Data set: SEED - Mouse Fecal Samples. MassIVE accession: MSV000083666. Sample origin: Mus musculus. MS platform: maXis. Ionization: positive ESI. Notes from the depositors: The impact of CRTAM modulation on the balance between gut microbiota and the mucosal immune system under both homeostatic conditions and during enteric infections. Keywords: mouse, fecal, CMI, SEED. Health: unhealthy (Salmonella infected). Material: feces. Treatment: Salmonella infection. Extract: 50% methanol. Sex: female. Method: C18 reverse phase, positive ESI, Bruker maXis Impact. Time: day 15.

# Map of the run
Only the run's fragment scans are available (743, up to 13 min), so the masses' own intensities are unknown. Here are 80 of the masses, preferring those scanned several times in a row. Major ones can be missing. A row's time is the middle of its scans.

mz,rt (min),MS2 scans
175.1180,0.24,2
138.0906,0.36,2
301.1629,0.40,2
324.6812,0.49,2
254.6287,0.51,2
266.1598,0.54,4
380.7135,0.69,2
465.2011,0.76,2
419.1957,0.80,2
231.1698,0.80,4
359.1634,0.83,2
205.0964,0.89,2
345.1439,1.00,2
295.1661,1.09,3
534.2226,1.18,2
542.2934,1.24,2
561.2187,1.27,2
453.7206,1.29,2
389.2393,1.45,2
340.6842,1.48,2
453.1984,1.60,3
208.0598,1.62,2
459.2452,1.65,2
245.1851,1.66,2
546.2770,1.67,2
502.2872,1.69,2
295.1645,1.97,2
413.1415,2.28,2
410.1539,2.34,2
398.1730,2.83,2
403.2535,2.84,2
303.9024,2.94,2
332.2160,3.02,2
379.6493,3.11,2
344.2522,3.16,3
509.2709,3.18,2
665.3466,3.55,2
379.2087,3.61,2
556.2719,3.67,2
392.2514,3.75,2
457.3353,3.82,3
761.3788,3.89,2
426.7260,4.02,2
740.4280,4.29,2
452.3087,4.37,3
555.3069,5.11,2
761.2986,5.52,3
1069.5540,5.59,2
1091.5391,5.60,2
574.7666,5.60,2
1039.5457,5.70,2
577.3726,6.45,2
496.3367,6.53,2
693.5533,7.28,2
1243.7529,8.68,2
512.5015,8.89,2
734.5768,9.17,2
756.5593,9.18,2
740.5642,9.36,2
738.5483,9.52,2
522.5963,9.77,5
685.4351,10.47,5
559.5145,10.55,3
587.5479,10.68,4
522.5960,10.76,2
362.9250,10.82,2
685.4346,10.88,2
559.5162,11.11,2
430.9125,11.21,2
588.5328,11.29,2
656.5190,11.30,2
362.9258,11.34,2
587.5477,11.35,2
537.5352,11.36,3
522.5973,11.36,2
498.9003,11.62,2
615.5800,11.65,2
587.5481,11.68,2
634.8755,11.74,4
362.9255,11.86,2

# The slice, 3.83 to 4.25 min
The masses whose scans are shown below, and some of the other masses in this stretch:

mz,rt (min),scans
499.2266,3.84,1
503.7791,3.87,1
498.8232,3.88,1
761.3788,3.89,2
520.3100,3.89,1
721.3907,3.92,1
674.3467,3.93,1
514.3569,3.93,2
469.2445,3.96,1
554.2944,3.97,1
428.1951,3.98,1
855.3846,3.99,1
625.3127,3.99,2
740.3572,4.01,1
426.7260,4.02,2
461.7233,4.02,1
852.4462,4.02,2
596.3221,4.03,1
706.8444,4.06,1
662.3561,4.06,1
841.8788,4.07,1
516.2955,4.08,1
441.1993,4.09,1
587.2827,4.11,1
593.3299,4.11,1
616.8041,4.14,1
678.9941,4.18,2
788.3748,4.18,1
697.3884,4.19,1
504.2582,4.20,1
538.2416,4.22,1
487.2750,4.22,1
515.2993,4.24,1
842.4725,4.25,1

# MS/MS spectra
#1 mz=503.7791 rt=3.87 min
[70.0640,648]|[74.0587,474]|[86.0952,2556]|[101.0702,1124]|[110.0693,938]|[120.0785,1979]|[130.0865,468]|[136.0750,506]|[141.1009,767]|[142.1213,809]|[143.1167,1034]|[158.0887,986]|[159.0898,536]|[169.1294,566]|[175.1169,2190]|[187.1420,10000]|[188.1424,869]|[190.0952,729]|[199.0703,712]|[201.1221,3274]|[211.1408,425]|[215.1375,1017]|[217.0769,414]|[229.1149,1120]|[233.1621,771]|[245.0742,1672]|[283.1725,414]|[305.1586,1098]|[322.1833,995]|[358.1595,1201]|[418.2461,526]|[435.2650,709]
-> Small ions: 159.0898 C10H11N2+, 101.0702 C4H9N2O+, 86.0952 C5H12N+, 70.0640 C4H8N+. Possible markers: 86.0952 (leucine or isoleucine immonium).

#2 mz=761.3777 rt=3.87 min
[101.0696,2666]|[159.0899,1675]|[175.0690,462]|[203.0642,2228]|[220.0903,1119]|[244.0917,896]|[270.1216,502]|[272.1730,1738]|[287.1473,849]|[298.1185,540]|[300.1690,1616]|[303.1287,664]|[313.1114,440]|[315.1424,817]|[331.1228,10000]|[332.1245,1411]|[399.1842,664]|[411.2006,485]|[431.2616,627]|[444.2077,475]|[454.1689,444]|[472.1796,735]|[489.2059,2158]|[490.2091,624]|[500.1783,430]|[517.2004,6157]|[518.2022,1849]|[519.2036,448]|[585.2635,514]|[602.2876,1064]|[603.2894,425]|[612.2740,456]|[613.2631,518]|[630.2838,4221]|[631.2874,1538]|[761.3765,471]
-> Small ions: 159.0899 C10H11N2+, 101.0696 C4H9N2O+. Possible markers: 159.0899 (tryptophan immonium).

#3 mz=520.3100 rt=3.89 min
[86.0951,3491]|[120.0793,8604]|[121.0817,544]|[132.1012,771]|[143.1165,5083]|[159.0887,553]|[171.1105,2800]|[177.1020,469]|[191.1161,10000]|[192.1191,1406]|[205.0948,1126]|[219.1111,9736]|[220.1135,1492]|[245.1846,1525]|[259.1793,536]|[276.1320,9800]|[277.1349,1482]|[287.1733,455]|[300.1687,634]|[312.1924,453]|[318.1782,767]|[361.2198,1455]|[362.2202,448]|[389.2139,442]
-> [M+H]+ of C26H41N5O6; a weak lead is CCC(C)C(NC(=O)C(C)NC(=O)CNC(=O)C(N)Cc1ccccc1)C(=O)NC(CC(C)C)C(=O)O or something close to it. (p = 0.51). Likely class: Polypeptides.
Peaks: 86.0951: C5H12N+; 132.1012: C6H14NO2+; 143.1165: C7H15N2O+; 177.1020: C10H13N2O+; 191.1161: C11H15N2O+; 205.0948: C11H13N2O2+; 219.1111: C12H15N2O2+; 245.1846: C12H25N2O3+; 259.1793: C16H23N2O+; 276.1320: C14H18N3O3+; 287.1733: C17H23N2O2+; 300.1687: C17H22N3O2+; 312.1924: C20H26NO2+; 318.1782: C17H24N3O3+; 361.2198: C19H29N4O3+; 389.2139: C20H29N4O4+

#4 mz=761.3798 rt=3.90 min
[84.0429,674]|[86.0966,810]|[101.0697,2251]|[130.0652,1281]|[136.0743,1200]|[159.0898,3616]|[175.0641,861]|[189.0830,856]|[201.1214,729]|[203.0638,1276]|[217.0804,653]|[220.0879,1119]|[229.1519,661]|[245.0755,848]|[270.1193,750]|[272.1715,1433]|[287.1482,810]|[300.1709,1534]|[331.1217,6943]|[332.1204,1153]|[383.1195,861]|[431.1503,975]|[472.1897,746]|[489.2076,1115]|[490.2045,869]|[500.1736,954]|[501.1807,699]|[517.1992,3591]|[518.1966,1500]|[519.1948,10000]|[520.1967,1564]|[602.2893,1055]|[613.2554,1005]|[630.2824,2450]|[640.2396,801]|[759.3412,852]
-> Small ions: 130.0652 C9H8N+, 101.0697 C4H9N2O+, 86.0966 C5H12N+.

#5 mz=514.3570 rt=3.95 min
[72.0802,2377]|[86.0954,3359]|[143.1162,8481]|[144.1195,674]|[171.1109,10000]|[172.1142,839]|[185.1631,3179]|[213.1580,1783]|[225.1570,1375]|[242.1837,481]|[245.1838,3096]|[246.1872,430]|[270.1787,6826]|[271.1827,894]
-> Ion C25H48N5O6+, likely [M+H]+ of C25H47N5O6; structure open. (p = 0.99).
Peaks: 72.0802: C4H10N+; 86.0954: C5H12N+; 143.1162: C7H15N2O+; 171.1109: C8H15N2O2+; 185.1631: C10H21N2O+; 213.1580: C11H21N2O2+; 225.1570: C12H21N2O2+; 242.1837: C12H24N3O2+; 245.1838: C12H25N2O3+; 270.1787: C13H24N3O3+

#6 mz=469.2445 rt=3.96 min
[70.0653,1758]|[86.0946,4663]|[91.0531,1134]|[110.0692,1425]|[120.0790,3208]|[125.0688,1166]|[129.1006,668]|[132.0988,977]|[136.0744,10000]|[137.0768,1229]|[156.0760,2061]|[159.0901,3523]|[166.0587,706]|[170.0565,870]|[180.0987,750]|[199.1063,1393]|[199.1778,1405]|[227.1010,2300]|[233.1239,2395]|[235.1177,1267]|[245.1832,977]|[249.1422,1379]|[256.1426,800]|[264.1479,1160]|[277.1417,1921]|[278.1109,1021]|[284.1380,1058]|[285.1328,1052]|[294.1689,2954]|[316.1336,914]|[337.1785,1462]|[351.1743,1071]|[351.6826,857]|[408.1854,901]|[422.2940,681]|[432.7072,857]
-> Small ions: 159.0901 C10H11N2+, 91.0531 C7H7+, 70.0653 C4H8N+. Possible markers: 159.0901 (tryptophan immonium), 70.0653 (proline immonium).

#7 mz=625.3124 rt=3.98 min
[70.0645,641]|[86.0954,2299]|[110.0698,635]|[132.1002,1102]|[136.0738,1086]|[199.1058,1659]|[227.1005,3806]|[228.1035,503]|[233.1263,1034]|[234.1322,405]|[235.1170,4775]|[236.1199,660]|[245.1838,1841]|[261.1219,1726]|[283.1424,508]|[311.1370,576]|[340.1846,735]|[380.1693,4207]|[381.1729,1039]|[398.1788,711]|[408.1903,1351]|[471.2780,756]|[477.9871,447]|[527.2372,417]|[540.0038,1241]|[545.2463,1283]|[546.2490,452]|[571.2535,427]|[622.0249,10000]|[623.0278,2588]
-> Small ions: 110.0698 C5H8N3+, 86.0954 C5H12N+, 70.0645 C4H8N+. Possible markers: 86.0954 (leucine or isoleucine immonium).

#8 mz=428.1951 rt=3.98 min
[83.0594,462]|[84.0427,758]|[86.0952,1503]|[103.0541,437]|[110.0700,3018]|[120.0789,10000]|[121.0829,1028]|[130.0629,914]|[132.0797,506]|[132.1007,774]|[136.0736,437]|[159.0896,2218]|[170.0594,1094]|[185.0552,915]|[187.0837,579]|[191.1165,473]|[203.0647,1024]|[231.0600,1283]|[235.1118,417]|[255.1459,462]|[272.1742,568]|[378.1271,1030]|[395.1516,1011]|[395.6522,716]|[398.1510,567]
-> Small ions: 132.0797 C9H10N+, 86.0952 C5H12N+. Possible markers: 86.0952 (leucine or isoleucine immonium).

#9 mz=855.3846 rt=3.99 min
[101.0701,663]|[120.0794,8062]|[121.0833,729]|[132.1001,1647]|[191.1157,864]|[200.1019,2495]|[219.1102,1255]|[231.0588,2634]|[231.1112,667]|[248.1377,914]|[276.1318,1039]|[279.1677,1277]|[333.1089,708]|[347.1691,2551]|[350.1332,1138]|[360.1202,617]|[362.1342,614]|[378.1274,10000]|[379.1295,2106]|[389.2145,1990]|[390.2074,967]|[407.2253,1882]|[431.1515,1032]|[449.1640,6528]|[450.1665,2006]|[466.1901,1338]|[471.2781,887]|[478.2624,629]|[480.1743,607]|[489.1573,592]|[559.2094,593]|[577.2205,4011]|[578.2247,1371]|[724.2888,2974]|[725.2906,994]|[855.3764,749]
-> Small ions: 101.0701 C4H9N2O+.

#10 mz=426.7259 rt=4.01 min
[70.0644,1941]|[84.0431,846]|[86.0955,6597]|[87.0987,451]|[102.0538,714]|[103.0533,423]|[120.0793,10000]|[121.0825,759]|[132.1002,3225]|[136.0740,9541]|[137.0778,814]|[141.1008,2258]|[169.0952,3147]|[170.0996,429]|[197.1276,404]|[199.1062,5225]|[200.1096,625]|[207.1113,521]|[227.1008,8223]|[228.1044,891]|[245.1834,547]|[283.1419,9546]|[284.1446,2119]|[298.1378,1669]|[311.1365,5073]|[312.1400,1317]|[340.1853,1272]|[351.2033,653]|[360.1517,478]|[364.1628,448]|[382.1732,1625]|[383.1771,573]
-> Small ions: 102.0538 C4H8NO2+, 86.0955 C5H12N+, 70.0644 C4H8N+. Possible markers: 86.0955 (leucine or isoleucine immonium), 70.0644 (proline immonium).

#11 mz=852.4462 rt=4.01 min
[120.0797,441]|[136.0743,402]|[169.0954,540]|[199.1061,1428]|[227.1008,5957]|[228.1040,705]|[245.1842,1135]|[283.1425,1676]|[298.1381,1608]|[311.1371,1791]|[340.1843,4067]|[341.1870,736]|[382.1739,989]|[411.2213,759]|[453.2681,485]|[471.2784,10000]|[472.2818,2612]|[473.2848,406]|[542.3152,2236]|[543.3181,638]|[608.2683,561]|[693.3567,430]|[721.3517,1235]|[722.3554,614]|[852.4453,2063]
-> Tentative composition C43H62N7O11+. (p = 0.69).
Peaks: 136.0743: C8H10NO+; 169.0954: C8H13N2O2+; 199.1061: C9H15N2O3+; 245.1842: C12H25N2O3+; 283.1425: C17H19N2O2+; 311.1371: C18H19N2O3+; 608.2683: C31H38N5O8+; 852.4453: C43H62N7O11+ (precursor)

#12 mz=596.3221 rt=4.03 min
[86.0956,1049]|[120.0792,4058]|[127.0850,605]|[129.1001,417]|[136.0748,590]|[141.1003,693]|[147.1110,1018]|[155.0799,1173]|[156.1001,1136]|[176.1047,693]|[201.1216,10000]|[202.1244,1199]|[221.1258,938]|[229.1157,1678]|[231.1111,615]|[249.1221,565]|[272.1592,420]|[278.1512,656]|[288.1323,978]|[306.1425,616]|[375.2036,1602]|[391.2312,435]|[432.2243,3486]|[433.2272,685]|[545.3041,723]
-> Tentative composition C27H50NO13+. The call may need more than this one scan.

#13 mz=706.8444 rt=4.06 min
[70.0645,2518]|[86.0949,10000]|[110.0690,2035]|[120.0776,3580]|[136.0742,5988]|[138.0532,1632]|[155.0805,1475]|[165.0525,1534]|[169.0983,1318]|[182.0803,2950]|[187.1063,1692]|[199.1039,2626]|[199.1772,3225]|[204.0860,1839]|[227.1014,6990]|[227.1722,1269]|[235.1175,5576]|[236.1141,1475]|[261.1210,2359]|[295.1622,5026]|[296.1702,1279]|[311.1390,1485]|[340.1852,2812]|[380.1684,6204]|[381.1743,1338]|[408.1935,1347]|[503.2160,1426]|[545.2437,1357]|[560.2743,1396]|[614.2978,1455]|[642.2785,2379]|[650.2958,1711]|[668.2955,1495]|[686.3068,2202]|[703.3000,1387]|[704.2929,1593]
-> Small ions: 86.0949 C5H12N+, 70.0645 C4H8N+. Possible markers: 86.0949 (leucine or isoleucine immonium), 70.0645 (proline immonium).

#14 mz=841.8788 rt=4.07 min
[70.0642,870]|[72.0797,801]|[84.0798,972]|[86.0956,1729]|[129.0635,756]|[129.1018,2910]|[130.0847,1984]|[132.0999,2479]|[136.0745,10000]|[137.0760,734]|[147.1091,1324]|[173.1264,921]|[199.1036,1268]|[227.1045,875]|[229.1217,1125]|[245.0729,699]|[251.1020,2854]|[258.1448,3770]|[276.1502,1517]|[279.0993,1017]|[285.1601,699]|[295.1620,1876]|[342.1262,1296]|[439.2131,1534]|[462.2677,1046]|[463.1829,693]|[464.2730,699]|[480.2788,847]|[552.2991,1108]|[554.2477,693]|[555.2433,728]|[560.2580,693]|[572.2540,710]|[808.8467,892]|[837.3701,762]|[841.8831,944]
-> Small ions: 129.1018 C6H13N2O+, 86.0956 C5H12N+, 84.0798 C5H10N+, 72.0797 C4H10N+, 70.0642 C4H8N+. Possible markers: 86.0956 (leucine or isoleucine immonium).

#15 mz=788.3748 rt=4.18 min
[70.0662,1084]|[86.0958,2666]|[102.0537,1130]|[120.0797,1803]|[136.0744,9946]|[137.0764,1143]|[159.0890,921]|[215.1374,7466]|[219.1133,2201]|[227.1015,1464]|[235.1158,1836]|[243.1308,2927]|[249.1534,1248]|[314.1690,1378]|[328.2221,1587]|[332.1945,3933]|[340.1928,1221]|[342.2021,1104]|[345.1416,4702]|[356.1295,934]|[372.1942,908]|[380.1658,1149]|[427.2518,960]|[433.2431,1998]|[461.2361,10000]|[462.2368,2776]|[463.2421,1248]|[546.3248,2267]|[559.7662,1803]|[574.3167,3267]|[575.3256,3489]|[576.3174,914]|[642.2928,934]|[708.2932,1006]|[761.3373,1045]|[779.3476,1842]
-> Small ions: 102.0537 C4H8NO2+, 86.0958 C5H12N+. Possible markers: 86.0958 (leucine or isoleucine immonium).

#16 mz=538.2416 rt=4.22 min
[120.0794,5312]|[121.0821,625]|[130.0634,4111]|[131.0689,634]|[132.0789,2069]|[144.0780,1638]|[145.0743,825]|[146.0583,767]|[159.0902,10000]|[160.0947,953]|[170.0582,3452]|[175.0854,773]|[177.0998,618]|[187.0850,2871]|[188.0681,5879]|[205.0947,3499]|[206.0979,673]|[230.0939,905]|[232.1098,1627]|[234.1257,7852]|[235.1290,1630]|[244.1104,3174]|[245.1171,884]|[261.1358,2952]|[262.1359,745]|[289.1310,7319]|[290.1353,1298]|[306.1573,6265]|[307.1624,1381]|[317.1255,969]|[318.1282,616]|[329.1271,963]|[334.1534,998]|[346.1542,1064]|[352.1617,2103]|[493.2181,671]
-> [M+H]+ of C31H31N5O4; a weak lead is NC(Cc1c[nH]c2ccccc12)C(=O)NC(Cc1ccccc1)C(=O)NC(Cc1c[nH]c2ccccc12)C(=O)O or something close to it. (p = 0.51). Likely class: Polypeptides.
Peaks: 130.0634: C9H8N+; 132.0789: C9H10N+; 145.0743: C9H9N2+; 146.0583: C9H8NO+; 159.0902: C10H11N2+; 170.0582: C11H8NO+; 175.0854: C10H11N2O+; 187.0850: C11H11N2O+; 205.0947: C11H13N2O2+; 230.0939: C17H12N+; 232.1098: C17H14N+; 234.1257: C17H16N+; 244.1104: C18H14N+; 245.1171: C15H17O3+; 261.1358: C18H17N2+; 289.1310: C19H17N2O+; 306.1573: C19H20N3O+; 317.1255: C20H17N2O2+; 329.1271: C21H17N2O2+; 334.1534: C20H20N3O2+; 352.1617: C20H22N3O3+; 493.2181: C30H29N4O3+ (CH3NO lost)

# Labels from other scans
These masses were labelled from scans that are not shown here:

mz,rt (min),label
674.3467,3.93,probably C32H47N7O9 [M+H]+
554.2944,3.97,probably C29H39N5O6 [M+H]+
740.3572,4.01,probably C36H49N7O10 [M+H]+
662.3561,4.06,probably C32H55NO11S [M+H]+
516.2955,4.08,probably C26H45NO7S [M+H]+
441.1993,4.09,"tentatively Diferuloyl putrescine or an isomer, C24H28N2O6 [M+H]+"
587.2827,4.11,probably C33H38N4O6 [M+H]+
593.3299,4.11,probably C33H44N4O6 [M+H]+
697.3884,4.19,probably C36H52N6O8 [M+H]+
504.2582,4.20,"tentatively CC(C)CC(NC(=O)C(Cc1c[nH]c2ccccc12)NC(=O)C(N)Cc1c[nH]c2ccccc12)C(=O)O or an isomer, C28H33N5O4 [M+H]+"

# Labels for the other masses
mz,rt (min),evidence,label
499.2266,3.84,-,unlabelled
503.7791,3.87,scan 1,unlabelled
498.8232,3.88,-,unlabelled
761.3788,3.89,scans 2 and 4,unlabelled
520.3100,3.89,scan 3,"tentatively CCC(C)C(NC(=O)C(C)NC(=O)CNC(=O)C(N)Cc1ccccc1)C(=O)NC(CC(C)C)C(=O)O or an isomer, C26H41N5O6 [M+H]+"
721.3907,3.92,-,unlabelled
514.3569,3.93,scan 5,probably C25H47N5O6 [M+H]+
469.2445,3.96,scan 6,unlabelled
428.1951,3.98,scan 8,unlabelled
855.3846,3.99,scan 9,unlabelled
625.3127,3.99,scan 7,unlabelled
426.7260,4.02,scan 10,unlabelled
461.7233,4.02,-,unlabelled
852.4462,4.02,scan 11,tentatively C43H62N7O11+
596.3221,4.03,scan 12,tentatively C27H50NO13+
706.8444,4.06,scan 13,unlabelled
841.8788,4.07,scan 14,unlabelled
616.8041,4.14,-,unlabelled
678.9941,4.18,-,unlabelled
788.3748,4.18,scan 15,unlabelled
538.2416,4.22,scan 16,"tentatively NC(Cc1c[nH]c2ccccc12)C(=O)NC(Cc1ccccc1)C(=O)NC(Cc1c[nH]c2ccccc12)C(=O)O or an isomer, C31H31N5O4 [M+H]+"
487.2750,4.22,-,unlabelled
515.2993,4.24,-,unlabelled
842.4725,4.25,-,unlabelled